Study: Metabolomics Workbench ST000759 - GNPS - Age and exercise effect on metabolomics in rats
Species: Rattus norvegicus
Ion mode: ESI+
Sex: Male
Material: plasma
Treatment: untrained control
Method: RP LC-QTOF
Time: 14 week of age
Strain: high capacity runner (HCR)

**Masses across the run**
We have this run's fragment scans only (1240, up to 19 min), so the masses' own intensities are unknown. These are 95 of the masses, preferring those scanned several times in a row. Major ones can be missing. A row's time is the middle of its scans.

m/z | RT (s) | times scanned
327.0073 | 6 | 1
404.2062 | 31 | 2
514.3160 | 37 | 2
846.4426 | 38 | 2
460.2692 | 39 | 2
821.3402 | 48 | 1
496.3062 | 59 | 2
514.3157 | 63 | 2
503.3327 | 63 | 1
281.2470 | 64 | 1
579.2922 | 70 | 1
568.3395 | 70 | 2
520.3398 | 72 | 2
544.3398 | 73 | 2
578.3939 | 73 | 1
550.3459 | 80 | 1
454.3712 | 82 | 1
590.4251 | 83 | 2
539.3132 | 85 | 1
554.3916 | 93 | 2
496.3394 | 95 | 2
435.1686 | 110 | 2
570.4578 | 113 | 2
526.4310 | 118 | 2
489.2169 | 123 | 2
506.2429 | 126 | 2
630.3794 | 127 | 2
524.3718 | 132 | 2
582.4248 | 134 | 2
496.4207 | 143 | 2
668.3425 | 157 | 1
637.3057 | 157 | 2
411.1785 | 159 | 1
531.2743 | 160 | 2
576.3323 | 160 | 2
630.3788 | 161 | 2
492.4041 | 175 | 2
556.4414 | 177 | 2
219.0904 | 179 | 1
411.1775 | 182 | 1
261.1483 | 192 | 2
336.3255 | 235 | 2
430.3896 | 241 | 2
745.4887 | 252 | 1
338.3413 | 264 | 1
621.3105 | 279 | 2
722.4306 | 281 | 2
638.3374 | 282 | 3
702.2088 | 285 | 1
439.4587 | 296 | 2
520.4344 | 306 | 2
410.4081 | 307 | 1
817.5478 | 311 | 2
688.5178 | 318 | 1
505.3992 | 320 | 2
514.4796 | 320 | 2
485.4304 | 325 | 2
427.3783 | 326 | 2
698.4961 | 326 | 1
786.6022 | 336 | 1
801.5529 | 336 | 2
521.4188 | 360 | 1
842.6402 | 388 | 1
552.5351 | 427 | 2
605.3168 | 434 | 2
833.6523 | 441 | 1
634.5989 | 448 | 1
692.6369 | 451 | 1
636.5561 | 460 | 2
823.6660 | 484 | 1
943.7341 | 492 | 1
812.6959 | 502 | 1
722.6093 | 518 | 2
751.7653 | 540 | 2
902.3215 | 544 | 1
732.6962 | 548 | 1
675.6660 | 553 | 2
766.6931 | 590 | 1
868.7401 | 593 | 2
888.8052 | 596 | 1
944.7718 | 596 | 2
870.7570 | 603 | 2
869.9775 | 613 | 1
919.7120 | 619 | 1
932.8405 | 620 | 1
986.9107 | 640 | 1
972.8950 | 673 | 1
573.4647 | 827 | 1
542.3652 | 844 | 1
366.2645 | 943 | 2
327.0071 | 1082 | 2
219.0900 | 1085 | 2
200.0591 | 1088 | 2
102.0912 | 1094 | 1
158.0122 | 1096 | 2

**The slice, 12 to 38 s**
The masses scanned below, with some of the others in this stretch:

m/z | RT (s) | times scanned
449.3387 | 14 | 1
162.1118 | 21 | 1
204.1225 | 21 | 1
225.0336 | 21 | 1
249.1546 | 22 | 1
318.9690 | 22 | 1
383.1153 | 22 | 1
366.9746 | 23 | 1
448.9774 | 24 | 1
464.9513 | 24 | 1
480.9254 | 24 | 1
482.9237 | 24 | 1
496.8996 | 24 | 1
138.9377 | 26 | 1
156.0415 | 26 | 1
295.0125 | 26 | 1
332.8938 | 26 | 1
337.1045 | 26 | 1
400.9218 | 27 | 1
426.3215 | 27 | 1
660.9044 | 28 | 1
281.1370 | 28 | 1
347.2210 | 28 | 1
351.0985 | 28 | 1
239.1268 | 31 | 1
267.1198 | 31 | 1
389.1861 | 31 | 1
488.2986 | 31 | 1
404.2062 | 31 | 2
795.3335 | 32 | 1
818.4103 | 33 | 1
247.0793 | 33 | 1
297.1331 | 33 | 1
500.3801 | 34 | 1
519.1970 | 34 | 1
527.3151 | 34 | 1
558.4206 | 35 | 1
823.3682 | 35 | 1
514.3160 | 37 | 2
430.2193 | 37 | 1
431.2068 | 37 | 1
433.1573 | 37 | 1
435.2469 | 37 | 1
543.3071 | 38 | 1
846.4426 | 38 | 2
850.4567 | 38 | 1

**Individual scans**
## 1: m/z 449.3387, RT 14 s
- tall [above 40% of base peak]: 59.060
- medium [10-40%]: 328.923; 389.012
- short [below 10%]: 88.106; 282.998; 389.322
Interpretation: Small ions: 59.060 C2H7N2+. Ranked ion formulas (unconfirmed): C26H45N2O4+, score 0.09. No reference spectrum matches.

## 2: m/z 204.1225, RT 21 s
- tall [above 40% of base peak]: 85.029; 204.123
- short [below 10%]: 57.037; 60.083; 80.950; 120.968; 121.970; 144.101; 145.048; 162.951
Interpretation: Ion formula C9H18NO4+; adduct and structure open. Estimated probability 1.00.

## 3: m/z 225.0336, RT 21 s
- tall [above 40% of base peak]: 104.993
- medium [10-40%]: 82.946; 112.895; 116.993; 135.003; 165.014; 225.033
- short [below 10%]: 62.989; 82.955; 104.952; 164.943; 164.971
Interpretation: Ranked ion formulas (unconfirmed): C7H14O4PS+, score 0.09. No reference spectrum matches.

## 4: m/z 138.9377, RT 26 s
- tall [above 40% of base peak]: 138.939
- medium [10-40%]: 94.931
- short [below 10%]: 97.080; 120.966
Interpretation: Ion formula C4HClNaS+; adduct and structure open.

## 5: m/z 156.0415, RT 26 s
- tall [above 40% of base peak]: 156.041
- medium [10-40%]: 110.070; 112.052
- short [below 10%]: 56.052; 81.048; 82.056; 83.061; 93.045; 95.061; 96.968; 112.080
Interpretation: Mass differences fit CO2 to 112.052. Ion formula probably C5H6N3O3+. The call may need more than this one scan.

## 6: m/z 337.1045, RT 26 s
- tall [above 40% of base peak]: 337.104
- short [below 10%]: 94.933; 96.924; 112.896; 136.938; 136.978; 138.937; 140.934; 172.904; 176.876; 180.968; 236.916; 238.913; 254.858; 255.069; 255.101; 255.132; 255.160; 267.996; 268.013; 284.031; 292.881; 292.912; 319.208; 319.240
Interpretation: Ion formula probably C18H18NaO5+. This ion alone may not settle the call.

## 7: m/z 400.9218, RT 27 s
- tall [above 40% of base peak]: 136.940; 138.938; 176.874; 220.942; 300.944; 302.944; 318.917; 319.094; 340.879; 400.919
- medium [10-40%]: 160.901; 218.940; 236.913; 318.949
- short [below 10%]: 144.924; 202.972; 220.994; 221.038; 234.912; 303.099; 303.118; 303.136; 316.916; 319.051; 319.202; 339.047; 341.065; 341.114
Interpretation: Reads as inorganic or metal-containing ion. Estimated probability 0.80.

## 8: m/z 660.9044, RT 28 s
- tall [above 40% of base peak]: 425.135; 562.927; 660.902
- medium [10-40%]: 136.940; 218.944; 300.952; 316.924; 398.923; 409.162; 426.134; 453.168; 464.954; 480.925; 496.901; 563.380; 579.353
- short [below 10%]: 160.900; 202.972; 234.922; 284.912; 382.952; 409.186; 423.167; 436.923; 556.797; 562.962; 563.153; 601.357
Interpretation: Reads as inorganic or metal-containing ion. Estimated probability 0.80.

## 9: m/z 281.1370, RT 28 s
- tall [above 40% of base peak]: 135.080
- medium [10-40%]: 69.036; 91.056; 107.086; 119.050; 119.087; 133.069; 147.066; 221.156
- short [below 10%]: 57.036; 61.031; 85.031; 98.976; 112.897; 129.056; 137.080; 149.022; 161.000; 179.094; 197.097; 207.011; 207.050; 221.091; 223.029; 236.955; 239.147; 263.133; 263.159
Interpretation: Mass differences fit C6H10O4 to 135.080. Small ions: 129.056 C6H9O3+, 107.086 C8H11+. Ranked ion formulas (unconfirmed): C15H21O5+, score 0.22. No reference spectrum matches.

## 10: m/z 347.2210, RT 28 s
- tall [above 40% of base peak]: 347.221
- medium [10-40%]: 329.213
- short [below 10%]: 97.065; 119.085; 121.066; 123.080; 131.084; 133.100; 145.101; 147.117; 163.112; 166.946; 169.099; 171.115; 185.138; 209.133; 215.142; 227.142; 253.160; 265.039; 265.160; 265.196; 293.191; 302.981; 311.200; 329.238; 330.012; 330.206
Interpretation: Assigned product ions: 329.213 C21H29O3+, 311.200 C21H27O2+, 293.191 C21H25O+, 163.112 C11H15O+, 145.101 C11H13+, 121.066 C8H9O+. Ion C21H31O4+, likely [M+H]+ of C21H30O4; structure open. Estimated probability 0.92. Likely class: Steroids and steroid derivatives.
Ranked candidates for C21H30O4 [M+H]+:
CC12CCC(=O)CC1=CCC1C2C(O)CC2(C)C(C(=O)CO)CCC12 43%
21-Deoxycortisol, CC(=O)C1(O)CCC2C3CCC4=CC(=O)CCC4(C)C3C(O)CC21C 5%
CC(=O)C1CCC2(O)C3CCC4=CC(=O)CCC4(C)C3C(O)CC12C 5%
11alpha,15alpha-Dihydroxypregn-4-ene-3,20-dione, CC(=O)C1CC(O)C2C3CCC4=CC(=O)CCC4(C)C3C(O)CC12C 4%
other 43%

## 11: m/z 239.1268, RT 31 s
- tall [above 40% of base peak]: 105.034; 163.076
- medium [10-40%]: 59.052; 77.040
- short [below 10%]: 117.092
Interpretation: Ranked ion formulas (unconfirmed): C13H19O4+, score 0.24. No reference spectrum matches.

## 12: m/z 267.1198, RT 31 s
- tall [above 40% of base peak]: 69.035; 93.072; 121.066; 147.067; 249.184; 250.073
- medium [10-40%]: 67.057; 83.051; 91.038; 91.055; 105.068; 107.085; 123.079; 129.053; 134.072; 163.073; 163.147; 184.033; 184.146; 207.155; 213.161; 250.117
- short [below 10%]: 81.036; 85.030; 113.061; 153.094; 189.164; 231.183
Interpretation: Mass differences fit C6H10O5 to 105.068. Ion formula probably C12H20NaO5+. The call may need more than this one scan.

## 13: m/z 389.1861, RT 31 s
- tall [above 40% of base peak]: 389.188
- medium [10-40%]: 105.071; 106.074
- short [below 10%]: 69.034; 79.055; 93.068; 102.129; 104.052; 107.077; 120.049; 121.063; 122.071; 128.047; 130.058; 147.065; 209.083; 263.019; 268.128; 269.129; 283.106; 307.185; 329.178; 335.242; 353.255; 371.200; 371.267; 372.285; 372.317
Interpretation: Small ions: 122.071 C6H8N3+, 105.071 C8H9+, 102.129 C6H16N+. No formula scored well. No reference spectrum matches.

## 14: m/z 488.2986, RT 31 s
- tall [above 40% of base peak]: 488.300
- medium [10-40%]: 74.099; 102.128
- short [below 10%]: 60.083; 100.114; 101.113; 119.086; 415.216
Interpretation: Small ions: 119.086 C9H11+, 102.128 C6H16N+. No formula scored well. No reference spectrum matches.

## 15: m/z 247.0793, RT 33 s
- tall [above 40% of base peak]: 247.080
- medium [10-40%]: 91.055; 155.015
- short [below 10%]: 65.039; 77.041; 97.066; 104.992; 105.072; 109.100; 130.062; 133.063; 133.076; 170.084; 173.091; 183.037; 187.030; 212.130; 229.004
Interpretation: Small ions: 91.055 C7H7+, 65.039 C5H5+. No formula scored well. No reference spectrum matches.

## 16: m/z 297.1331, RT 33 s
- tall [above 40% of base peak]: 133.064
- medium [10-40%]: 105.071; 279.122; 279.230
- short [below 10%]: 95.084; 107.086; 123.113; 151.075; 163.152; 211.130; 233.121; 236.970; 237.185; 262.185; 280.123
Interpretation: Mass differences fit H2O to 279.122. Small ions: 105.071 C8H9+. No formula scored well. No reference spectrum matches.

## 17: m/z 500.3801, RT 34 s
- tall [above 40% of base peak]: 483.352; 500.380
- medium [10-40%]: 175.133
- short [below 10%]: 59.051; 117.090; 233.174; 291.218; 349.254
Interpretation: Mass differences fit NH3 to 483.352. Assigned ions: 483.352 C24H51O9+, 175.133 C9H19O3+, 117.090 C6H13O2+. [M+NH4]+ of C24H50O9; a weak lead is PPG (8), CC(O)COC(C)COC(C)COC(C)COC(C)COC(C)COC(C)COC(C)CO or something close to it. Estimated probability 0.68. Likely class: Organooxygen compounds.
Ranked candidates for C24H50O9 [M+NH4]+:
PPG (8), CC(O)COC(C)COC(C)COC(C)COC(C)COC(C)COC(C)COC(C)CO 20%
CC(O)COC(C)COC(C)COC(C)COCC(C)OCC(C)OCC(C)OCC(C)O 7%
OCCCOCCCOCCCOCCCOCCCOCCCOCCCOCCCO 6%
other 67%

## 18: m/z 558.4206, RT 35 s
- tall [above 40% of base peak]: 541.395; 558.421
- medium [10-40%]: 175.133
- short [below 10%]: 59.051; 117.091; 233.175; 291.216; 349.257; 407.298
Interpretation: Mass differences fit NH3 to 541.395. Peaks explained: 541.395 C27H57O10+, 233.175 C12H25O4+, 175.133 C9H19O3+, 117.091 C6H13O2+. Tentatively PPG (9), CC(O)COC(C)COC(C)COC(C)COC(C)COC(C)COC(C)COC(C)COC(C)CO (C27H56O10, [M+NH4]+). Estimated probability 0.67.
Ranked candidates for C27H56O10 [M+NH4]+:
PPG (9), CC(O)COC(C)COC(C)COC(C)COC(C)COC(C)COC(C)COC(C)COC(C)CO 67%
other 33%

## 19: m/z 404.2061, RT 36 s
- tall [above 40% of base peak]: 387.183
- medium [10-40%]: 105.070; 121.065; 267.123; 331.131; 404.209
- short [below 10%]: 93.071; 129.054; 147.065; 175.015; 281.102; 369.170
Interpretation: Fragment formulas: 387.183 C22H27O6+, 267.123 C14H19O5+, 121.065 C8H9O+, 105.070 C8H9+. Ion formula probably C22H30NO6+. Estimated probability 0.57.
Ranked candidates for C22H26O6 [M+NH4]+:
Cc1ccc(C2OC3COC(c4ccc(C)cc4)OC3C(C(O)CO)O2)cc1 46%
other 54%

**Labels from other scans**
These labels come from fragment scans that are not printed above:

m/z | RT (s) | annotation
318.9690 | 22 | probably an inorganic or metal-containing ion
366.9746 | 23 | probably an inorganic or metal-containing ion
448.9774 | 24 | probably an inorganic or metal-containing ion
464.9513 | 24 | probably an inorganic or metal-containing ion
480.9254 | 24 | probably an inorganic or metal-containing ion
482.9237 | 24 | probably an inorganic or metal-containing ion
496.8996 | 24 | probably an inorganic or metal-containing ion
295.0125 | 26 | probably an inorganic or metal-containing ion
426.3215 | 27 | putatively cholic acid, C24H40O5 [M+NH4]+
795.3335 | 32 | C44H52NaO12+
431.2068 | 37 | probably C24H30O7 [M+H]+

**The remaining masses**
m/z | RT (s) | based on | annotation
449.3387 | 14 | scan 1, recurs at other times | no label (perhaps background, or a peak's tail)
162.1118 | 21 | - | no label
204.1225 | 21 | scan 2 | C9H18NO4+
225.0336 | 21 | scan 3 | no label
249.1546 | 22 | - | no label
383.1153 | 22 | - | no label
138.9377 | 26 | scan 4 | probably C4HClNaS+
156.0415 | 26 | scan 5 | tentatively C5H6N3O3+
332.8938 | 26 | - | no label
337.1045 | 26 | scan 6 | tentatively C18H18NaO5+
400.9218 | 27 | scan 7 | probably an inorganic or metal-containing ion
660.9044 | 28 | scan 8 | probably an inorganic or metal-containing ion
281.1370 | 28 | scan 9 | no label
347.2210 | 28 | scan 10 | probably C21H30O4 [M+H]+
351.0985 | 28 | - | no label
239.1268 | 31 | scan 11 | no label
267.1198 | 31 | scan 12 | tentatively C12H20NaO5+
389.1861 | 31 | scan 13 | no label
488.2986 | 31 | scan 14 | no label
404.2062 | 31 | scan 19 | tentatively C22H30NO6+
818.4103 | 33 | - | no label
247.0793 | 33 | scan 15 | no label
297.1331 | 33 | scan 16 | no label
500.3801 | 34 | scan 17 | tentatively PPG (8) or an isomer, C24H50O9 [M+NH4]+, usually a lab contaminant
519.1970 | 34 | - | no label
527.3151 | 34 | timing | probably [M+2Na-H]+ of the molecule that gives 500.3801 (tentatively PPG (8) or an isomer), usually a lab contaminant
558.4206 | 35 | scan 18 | tentatively PPG (9), C27H56O10 [M+NH4]+, usually a lab contaminant
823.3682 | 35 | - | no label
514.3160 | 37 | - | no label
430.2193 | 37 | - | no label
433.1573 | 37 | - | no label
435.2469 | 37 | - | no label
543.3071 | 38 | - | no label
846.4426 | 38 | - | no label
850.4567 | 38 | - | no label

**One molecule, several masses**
- At 34 s, 2 masses probably come from one molecule, tentatively PPG (8) or an isomer (C24H50O9), usually a lab contaminant: 500.3801 [M+NH4]+ and 527.3151 [M+2Na-H]+.